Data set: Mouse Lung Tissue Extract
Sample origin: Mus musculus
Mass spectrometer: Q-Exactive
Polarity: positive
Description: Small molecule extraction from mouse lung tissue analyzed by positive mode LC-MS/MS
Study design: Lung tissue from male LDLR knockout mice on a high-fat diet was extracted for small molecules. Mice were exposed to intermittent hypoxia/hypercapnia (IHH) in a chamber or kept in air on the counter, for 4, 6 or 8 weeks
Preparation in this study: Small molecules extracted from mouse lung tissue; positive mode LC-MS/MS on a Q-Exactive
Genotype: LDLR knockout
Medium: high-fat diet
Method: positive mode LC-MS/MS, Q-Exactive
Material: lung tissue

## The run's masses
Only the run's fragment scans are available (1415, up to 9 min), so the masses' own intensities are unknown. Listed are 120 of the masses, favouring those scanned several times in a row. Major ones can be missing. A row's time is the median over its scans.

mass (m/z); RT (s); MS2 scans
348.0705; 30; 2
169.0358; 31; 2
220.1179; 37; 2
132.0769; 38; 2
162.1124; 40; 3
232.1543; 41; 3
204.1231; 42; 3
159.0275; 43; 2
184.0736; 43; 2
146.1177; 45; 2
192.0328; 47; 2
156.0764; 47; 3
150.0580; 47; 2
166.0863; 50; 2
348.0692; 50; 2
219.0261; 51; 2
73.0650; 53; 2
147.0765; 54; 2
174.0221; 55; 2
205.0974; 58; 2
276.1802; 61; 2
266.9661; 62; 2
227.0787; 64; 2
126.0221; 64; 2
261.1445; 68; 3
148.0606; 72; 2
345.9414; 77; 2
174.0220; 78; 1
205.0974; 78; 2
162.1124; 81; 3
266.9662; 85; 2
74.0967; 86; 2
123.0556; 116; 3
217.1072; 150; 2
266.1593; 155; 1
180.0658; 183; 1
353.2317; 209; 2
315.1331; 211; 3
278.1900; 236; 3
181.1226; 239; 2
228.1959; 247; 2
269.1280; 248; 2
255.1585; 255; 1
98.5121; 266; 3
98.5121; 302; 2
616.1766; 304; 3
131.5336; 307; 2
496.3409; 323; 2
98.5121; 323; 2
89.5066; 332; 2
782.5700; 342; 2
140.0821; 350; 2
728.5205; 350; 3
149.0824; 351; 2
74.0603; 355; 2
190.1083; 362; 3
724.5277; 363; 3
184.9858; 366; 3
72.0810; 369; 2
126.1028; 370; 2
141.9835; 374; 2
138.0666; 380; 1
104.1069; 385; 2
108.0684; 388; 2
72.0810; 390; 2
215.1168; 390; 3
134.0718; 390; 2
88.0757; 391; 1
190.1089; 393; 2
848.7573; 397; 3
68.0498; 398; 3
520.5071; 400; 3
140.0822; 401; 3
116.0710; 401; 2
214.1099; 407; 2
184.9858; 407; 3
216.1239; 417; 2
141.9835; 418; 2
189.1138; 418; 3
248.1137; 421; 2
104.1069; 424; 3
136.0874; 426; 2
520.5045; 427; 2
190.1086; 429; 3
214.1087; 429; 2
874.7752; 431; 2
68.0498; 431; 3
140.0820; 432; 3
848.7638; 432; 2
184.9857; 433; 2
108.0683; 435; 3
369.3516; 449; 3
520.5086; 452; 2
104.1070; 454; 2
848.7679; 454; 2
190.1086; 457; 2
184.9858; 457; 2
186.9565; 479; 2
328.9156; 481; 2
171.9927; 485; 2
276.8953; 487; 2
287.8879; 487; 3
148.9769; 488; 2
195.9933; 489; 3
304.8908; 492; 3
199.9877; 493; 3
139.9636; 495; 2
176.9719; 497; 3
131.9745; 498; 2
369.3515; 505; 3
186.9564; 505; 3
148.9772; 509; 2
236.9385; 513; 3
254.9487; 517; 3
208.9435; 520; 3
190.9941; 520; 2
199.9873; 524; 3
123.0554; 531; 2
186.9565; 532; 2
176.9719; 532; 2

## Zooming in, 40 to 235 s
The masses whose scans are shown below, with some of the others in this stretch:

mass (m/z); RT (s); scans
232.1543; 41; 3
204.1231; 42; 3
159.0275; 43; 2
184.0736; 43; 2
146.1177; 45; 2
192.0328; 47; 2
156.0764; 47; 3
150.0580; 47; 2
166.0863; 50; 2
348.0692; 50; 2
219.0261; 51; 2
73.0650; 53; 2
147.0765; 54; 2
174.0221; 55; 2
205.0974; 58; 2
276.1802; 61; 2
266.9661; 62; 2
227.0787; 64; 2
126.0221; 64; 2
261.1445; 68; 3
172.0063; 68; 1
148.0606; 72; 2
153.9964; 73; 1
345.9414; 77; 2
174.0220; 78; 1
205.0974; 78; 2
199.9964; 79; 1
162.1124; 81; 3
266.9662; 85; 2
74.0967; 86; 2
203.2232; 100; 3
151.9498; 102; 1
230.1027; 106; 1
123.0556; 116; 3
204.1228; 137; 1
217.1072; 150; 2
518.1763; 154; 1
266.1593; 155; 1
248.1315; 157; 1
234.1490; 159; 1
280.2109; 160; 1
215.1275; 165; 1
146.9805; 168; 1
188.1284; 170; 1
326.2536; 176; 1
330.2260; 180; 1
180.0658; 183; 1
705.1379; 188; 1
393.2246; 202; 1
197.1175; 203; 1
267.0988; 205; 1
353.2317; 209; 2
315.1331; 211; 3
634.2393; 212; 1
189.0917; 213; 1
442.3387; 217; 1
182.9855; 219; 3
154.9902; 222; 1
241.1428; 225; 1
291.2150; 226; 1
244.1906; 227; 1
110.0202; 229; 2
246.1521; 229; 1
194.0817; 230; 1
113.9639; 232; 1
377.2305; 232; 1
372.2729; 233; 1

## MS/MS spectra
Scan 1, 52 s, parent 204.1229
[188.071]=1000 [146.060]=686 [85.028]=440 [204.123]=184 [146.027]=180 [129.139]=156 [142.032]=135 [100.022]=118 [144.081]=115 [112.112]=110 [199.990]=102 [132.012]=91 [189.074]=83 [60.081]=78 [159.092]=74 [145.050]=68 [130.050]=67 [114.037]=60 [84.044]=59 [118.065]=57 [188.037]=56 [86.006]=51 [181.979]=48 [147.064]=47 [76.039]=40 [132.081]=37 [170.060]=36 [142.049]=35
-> The ion is C9H18NO4+. Some main peaks are unassigned, so the spectrum may be mixed.

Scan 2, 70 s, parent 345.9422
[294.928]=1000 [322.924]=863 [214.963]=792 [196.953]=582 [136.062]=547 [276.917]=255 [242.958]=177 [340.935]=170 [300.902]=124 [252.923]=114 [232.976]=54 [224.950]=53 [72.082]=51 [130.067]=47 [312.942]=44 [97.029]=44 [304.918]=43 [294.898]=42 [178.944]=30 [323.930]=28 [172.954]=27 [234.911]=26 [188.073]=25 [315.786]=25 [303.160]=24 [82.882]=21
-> Reads as inorganic or metal-containing ion. Estimated probability 0.80.

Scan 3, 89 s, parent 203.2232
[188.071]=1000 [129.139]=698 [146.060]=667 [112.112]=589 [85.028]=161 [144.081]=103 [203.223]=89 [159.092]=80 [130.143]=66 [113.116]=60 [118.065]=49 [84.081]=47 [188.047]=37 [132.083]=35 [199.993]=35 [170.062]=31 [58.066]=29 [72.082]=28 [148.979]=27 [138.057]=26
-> The ion is C10H27N4+. Some main peaks are unassigned, so the spectrum may be mixed.

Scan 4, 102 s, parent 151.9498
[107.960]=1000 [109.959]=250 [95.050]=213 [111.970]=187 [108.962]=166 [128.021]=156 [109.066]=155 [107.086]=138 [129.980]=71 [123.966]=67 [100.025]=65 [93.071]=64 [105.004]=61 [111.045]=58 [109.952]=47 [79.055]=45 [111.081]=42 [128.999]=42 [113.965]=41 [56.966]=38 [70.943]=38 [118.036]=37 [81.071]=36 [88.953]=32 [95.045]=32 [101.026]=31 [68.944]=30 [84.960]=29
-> Losses from the precursor: CO2 to 107.960.

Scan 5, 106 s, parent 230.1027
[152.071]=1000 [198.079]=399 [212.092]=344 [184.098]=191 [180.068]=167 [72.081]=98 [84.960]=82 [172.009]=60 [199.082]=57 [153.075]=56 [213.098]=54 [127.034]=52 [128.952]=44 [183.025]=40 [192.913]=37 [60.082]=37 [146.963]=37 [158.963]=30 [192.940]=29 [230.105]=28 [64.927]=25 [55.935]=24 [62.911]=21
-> C10H16NO5+; most likely C10H15NO5 as [M+H]+. No structure assigned. A better scan would help confirm this. Estimated probability 0.83.
Fragment ions:
- 230.105 = precursor
- 212.092 = C10H14NO4+
- 184.098 = C9H14NO3+
- 152.071 = C8H10NO2+
- 72.081 = C4H10N+

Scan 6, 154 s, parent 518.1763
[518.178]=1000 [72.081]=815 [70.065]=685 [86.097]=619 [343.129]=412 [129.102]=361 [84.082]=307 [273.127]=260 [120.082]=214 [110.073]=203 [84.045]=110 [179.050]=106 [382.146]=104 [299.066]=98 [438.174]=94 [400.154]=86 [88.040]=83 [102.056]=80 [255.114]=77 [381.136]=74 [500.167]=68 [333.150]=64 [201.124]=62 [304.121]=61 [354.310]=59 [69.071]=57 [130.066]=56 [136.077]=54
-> Tentative formulas, best first: C24H28N3O10+, score 0.25. Low-mass fragments fit 136.077 C8H10NO+, 130.066 C9H8N+, 120.082 C8H10N+, 102.056 C4H8NO2+, 88.040 C3H6NO2+, 86.097 C5H12N+, 84.082 C5H10N+, 84.045 C4H6NO+, 72.081 C4H10N+, 70.065 C4H8N+, 69.071 C5H9+. Often a marker: 120.082 (phenylalanine immonium), 86.097 (leucine or isoleucine immonium), 84.082 (lysine or pipecolate immonium); isomers are possible.

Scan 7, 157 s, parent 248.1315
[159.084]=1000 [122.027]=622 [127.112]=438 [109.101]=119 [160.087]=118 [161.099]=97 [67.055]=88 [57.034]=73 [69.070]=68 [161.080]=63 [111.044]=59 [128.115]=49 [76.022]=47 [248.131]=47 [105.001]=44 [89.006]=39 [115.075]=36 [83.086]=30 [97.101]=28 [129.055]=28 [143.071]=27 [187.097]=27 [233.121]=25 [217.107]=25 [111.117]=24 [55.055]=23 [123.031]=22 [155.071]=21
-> C11H22NO3S+; most likely C11H21NO3S as [M+H]+. No structure assigned. Estimated probability 0.97. Class: Carboxylic acids and derivatives.
Candidates for C11H21NO3S [M+H]+, with the chance of each:
- CCCCCC(=O)CCSCC(N)C(=O)O (in silico), p=16%
- none of these, p=84%
Fragment ions:
- 248.131 = precursor
- 161.099 = C8H17OS+
- 159.084 = C8H15OS+
- 127.112 = C8H15O+
- 122.027 = C3H8NO2S+
- 111.044 = C6H7O2+
- 109.101 = C8H13+
- 105.001 = C3H5O2S+
- 76.022 = C2H6NS+
- 69.070 = C5H9+
- 67.055 = C5H7+
- 57.034 = C3H5O+

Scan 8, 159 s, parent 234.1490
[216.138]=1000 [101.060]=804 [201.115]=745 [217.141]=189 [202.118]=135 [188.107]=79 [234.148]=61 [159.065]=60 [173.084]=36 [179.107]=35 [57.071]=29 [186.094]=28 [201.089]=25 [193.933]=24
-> The ion is C14H20NO2+. Estimated probability 1.00.
Fragment ions:
- 234.148 = precursor
- 216.138 = C14H18NO+
- 201.115 = C13H15NO+•
- 188.107 = C12H14NO+
- 101.060 = C5H9O2+

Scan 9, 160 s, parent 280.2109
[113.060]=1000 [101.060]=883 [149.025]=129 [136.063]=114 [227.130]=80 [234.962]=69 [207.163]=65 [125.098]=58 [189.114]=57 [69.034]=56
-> C13H30NO5+; most likely C13H26O5 as [M+NH4]+. No structure assigned. Estimated probability 0.95.
Fragment ions:
- 113.060 = C6H9O2+
- 101.060 = C5H9O2+
- 69.034 = C4H5O+

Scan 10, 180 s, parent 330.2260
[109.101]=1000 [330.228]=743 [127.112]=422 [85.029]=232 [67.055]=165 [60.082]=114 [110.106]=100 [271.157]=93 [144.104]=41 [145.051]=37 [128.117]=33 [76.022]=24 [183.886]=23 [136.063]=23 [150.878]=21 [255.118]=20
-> C17H32NO5+; most likely C17H31NO5 as [M+H]+. No structure assigned. Estimated probability 0.90.
Fragment ions:
- 330.228 = precursor
- 127.112 = C8H15O+
- 109.101 = C8H13+
- 85.029 = C4H5O2+
- 67.055 = C5H7+
- 60.082 = C3H10N+

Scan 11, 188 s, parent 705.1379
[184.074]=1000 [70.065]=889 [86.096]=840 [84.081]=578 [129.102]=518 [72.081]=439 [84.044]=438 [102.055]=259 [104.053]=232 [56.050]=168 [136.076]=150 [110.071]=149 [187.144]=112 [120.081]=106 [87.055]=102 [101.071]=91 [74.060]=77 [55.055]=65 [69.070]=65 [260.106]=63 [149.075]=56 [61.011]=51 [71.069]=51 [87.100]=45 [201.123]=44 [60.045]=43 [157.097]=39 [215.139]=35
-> Low-mass fragments fit 120.081 C8H10N+, 102.055 C4H8NO2+, 101.071 C4H9N2O+, 87.055 C3H7N2O+, 86.096 C5H12N+, 84.081 C5H10N+, 84.044 C4H6NO+, 74.060 C3H8NO+, 72.081 C4H10N+, 70.065 C4H8N+, 69.070 C5H9+, 56.050 C3H6N+, 55.055 C4H7+. Often a marker: 84.081 (lysine or pipecolate immonium), 84.044 (glutamate or glutamine fragment), 70.065 (proline immonium); isomers are possible.

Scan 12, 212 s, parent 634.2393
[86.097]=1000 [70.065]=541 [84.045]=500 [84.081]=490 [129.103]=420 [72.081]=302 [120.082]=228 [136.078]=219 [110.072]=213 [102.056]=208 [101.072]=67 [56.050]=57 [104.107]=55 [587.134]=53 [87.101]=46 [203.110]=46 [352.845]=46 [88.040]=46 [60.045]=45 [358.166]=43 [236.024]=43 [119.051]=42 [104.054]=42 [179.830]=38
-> Low-mass fragments fit 104.107 C5H14NO+, 102.056 C4H8NO2+, 101.072 C4H9N2O+, 86.097 C5H12N+, 84.081 C5H10N+, 84.045 C4H6NO+, 72.081 C4H10N+, 70.065 C4H8N+, 56.050 C3H6N+. Often a marker: 86.097 (leucine or isoleucine immonium), 84.081 (lysine or pipecolate immonium), 84.045 (glutamate or glutamine fragment); isomers are possible.

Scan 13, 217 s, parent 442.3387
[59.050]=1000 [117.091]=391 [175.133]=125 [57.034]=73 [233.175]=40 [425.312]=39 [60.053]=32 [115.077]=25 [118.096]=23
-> [M+NH4]+ of C21H44O8, probably PPG (7), CC(O)COC(C)COC(C)COC(C)COC(C)COC(C)COC(C)CO. Estimated probability 0.86.
Candidates for C21H44O8 [M+NH4]+, with the chance of each:
- PPG (7), CC(O)COC(C)COC(C)COC(C)COC(C)COC(C)COC(C)CO, p=86%
- CC(O)COCC(C)OCC(C)OCC(C)OCC(C)OCC(C)OCC(C)O, p=3%
- none of these, p=11%
Fragment ions:
- 175.133 = C9H19O3+
- 117.091 = C6H13O2+
- 59.050 = C3H7O+
- 57.034 = C3H5O+

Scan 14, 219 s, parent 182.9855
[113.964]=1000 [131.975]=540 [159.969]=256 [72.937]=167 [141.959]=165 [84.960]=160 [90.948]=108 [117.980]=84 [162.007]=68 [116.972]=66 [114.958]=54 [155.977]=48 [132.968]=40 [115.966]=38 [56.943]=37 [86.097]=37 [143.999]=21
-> Reads as inorganic or metal-containing ion. Estimated probability 0.80.

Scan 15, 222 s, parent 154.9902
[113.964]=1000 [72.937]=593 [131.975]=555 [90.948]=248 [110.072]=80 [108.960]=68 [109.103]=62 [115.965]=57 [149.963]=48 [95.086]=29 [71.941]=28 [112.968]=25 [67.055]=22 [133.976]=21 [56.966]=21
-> Reads as inorganic or metal-containing ion. Estimated probability 0.80.

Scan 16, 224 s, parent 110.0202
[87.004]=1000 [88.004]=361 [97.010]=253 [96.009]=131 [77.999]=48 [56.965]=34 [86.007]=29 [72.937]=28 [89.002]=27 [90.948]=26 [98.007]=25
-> Reads as inorganic or metal-containing ion. A better scan would help confirm this. Estimated probability 0.89.

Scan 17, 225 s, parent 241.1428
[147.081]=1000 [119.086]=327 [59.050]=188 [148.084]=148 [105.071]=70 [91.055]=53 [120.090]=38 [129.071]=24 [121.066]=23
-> Ion formula probably C13H21O4+. Estimated probability 0.68.
Fragment ions:
- 147.081 = C10H11O+
- 119.086 = C9H11+
- 91.055 = C7H7+
- 59.050 = C3H7O+

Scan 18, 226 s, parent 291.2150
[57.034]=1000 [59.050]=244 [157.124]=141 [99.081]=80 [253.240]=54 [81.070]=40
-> [M+H]+ of C15H30O5; a weak lead is C=CCOCC(C)OCC(C)OCC(C)OCC(C)O or something close to it. Estimated probability 0.51.
Candidates for C15H30O5 [M+H]+, with the chance of each:
- C=CCOCC(C)OCC(C)OCC(C)OCC(C)O, p=40%
- 2-[2-[2-(2-prop-2-enoxypropoxy)propoxy]propoxy]propan-1-ol, C=CCOC(C)COC(C)COC(C)COC(C)CO, p=18%
- none of these, p=42%
Fragment ions:
- 157.124 = C9H17O2+
- 99.081 = C6H11O+
- 81.070 = C6H9+
- 59.050 = C3H7O+
- 57.034 = C3H5O+

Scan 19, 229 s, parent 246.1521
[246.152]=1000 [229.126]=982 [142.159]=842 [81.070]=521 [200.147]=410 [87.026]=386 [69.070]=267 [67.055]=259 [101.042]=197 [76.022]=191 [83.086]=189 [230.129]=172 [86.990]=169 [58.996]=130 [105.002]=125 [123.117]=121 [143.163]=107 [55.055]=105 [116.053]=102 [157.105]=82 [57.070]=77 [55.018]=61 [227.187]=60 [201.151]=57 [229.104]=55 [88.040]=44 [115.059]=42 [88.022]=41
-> [M+H]+ of C12H23NO2S, probably 2-octyl-1,3-thiazolidine-4-carboxylic acid, CCCCCCCCC1NC(C(=O)O)CS1. Estimated probability 0.70. Class: Carboxylic acids and derivatives.
Candidates for C12H23NO2S [M+H]+, with the chance of each:
- 2-octyl-1,3-thiazolidine-4-carboxylic acid, CCCCCCCCC1NC(C(=O)O)CS1, p=70%
- none of these, p=30%
Fragment ions:
- 246.152 = precursor
- 229.126 = C12H21O2S+
- 200.147 = C11H22NS+
- 157.105 = C9H17S+
- 142.159 = C9H20N+
- 123.117 = C9H15+
- 116.053 = C5H10NS+
- 101.042 = C5H9S+
- 88.040 = C3H6NO2+
- 88.022 = C3H6NS+
- 87.026 = C4H7S+
- 86.990 = C3H3OS+
- 83.086 = C6H11+
- 81.070 = C6H9+
- 76.022 = C2H6NS+
- 69.070 = C5H9+
- 67.055 = C5H7+
- 58.996 = C2H3S+
- 57.070 = C4H9+ from *CCCC
- 55.055 = C4H7+
- 55.018 = C3H3O+

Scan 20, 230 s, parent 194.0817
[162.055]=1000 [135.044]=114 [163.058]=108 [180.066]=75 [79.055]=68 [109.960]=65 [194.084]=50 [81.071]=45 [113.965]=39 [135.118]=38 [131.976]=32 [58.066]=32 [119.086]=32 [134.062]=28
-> C10H12NO3+; most likely C10H11NO3 as [M+H]+. No structure assigned. Estimated probability 0.84.
Fragment ions:
- 180.066 = C9H10NO3+
- 162.055 = C9H8NO2+
- 135.044 = C8H7O2+
- 81.071 = C6H9+
- 79.055 = C6H7+

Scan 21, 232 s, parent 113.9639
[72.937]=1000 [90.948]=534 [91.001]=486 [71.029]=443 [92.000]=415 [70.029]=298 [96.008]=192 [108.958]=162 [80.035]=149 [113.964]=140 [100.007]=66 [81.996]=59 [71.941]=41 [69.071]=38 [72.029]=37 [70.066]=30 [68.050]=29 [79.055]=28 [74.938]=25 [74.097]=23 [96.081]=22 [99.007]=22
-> Probably not a sample metabolite as such: iron adduct ion, FeC2H4NO+. Estimated probability 0.97.

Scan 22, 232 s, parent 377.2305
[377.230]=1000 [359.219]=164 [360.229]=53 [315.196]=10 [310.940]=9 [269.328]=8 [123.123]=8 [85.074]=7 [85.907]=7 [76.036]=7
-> [M+Na]+ of C20H34O5; best candidate, uncertain: dinoprost, CCCCCC(O)C=CC1C(O)CC(O)C1CC=CCCCC(=O)O. Estimated probability 0.63.
Candidates for C20H34O5 [M+Na]+, with the chance of each:
- dinoprost, CCCCCC(O)C=CC1C(O)CC(O)C1CC=CCCCC(=O)O, p=63%
- 5-F2c-IsoP, CCCCCC=CCC1C(O)CC(O)C1C=CC(O)CCCC(=O)O, p=8%
- CCC(O)C=CC1C(O)CC(O)C1CC=CCCCCCCC(=O)O, p=5%
- 11-epi-8-F2t-IsoP, CCCCCC1C(O)CC(O)C1C=CC(O)CC=CCCCC(=O)O, p=5%
- CCCCCC=CCC(O)C=CC1C(O)CC(O)C1CCCC(=O)O, p=4%
- none of these, p=15%
Fragment ions:
- 377.230 = precursor
- 360.229 = C20H33NaO4+•
- 359.219 = C20H32NaO4+

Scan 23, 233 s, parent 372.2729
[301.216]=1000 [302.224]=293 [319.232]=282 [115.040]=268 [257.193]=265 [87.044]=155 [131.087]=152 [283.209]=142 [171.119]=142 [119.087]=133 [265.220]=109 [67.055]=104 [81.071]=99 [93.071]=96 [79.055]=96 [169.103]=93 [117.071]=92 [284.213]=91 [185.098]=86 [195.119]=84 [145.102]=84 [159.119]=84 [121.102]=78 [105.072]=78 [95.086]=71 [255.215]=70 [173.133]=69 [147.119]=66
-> Comes out with scan 22, and the two masses fit one molecule, C20H34O5, as [M+Na]+ there and [M+NH4]+ here. [M+NH4]+ of C20H34O5; a weak lead is dinoprost, CCCCCC(O)C=CC1C(O)CC(O)C1CC=CCCCC(=O)O or something close to it. Estimated probability 0.62. Class: Fatty Acyls. A better scan would help confirm this.
Candidates for C20H34O5 [M+NH4]+, with the chance of each:
- dinoprost, CCCCCC(O)C=CC1C(O)CC(O)C1CC=CCCCC(=O)O, p=35%
- 5-F2c-IsoP, CCCCCC=CCC1C(O)CC(O)C1C=CC(O)CCCC(=O)O, p=5%
- CCCCCC=CC(O)C1C(O)CC(O)C1CC=CCCCC(=O)O, p=5%
- CCCCCC(O)C=CC1C(O)CC2OC(CCCC(=O)O)CCC21, p=4%
- none of these, p=51%
Fragment ions:
- 302.224 = C20H30O2+•
- 301.216 = C20H29O2+
- 185.098 = C13H13O+
- 173.133 = C13H17+
- 145.102 = C11H13+
- 121.102 = C9H13+
- 95.086 = C7H11+
- 93.071 = C7H9+
- 87.044 = C4H7O2+
- 81.071 = C6H9+
- 79.055 = C6H7+
- 67.055 = C5H7+

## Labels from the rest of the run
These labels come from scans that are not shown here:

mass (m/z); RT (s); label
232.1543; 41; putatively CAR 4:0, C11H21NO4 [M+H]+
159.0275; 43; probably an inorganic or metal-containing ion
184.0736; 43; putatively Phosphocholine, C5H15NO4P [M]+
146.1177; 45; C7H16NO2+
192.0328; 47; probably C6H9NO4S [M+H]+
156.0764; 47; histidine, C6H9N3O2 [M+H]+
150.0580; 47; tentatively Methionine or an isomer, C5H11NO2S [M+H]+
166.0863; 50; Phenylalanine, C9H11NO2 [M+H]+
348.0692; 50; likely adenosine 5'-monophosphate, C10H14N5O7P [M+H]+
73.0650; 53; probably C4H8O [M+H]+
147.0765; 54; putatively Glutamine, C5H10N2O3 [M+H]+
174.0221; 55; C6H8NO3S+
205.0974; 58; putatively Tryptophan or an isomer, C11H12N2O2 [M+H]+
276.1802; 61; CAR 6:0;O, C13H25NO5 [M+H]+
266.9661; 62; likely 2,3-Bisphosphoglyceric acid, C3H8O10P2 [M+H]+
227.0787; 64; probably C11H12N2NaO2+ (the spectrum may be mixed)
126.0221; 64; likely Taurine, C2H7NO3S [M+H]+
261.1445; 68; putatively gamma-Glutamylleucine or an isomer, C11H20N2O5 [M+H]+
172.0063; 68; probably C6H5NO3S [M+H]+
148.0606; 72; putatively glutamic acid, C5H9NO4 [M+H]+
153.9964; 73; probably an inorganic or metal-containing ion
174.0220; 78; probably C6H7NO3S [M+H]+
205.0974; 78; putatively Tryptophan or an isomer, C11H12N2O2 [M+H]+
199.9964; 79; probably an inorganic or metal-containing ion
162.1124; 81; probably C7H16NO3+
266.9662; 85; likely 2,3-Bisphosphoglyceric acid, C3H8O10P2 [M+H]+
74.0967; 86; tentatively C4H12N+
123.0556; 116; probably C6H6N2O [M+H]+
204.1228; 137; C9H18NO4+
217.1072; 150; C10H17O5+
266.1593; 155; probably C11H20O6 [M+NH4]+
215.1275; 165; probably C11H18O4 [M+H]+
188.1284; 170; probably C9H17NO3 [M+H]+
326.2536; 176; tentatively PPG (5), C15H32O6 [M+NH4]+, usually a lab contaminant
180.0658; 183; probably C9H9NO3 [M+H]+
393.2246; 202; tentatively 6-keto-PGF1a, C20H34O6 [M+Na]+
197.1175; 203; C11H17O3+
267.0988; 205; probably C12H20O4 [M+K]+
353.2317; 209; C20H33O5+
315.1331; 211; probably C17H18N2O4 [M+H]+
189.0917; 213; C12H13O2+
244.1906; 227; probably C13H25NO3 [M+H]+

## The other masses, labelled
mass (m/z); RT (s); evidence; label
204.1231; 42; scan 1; probably C9H18NO4+ (the spectrum may be mixed)
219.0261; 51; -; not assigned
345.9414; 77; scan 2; probably an inorganic or metal-containing ion
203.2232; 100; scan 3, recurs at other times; probably C10H27N4+ (the spectrum may be mixed) (perhaps background, or a peak's tail)
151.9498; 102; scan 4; not assigned
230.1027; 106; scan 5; probably C10H15NO5 [M+H]+
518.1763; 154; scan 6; not assigned
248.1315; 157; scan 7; probably C11H21NO3S [M+H]+
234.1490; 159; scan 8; C14H20NO2+
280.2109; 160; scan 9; probably C13H26O5 [M+NH4]+
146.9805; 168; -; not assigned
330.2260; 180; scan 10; probably C17H31NO5 [M+H]+
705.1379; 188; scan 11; not assigned
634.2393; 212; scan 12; not assigned
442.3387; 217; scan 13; likely PPG (7), C21H44O8 [M+NH4]+, usually a lab contaminant
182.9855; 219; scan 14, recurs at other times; probably an inorganic or metal-containing ion (perhaps background, or a peak's tail)
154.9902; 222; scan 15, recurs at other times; probably an inorganic or metal-containing ion (perhaps background, or a peak's tail)
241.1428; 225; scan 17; tentatively C13H21O4+
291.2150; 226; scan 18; tentatively C=CCOCC(C)OCC(C)OCC(C)OCC(C)O or an isomer, C15H30O5 [M+H]+, usually a lab contaminant
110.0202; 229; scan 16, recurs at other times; probably an inorganic or metal-containing ion (perhaps background, or a peak's tail)
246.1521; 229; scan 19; likely 2-octyl-1,3-thiazolidine-4-carboxylic acid, C12H23NO2S [M+H]+
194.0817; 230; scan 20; probably C10H11NO3 [M+H]+
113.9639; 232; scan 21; probably an iron adduct ion
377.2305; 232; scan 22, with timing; probably [M+Na]+ of the molecule that gives 372.2729 (tentatively dinoprost or an isomer)
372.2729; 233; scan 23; tentatively dinoprost or an isomer, C20H34O5 [M+NH4]+

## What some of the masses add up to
- At 233 s, 2 masses probably come from one molecule, tentatively dinoprost or an isomer (C20H34O5): 372.2729 [M+NH4]+ and 377.2305 [M+Na]+.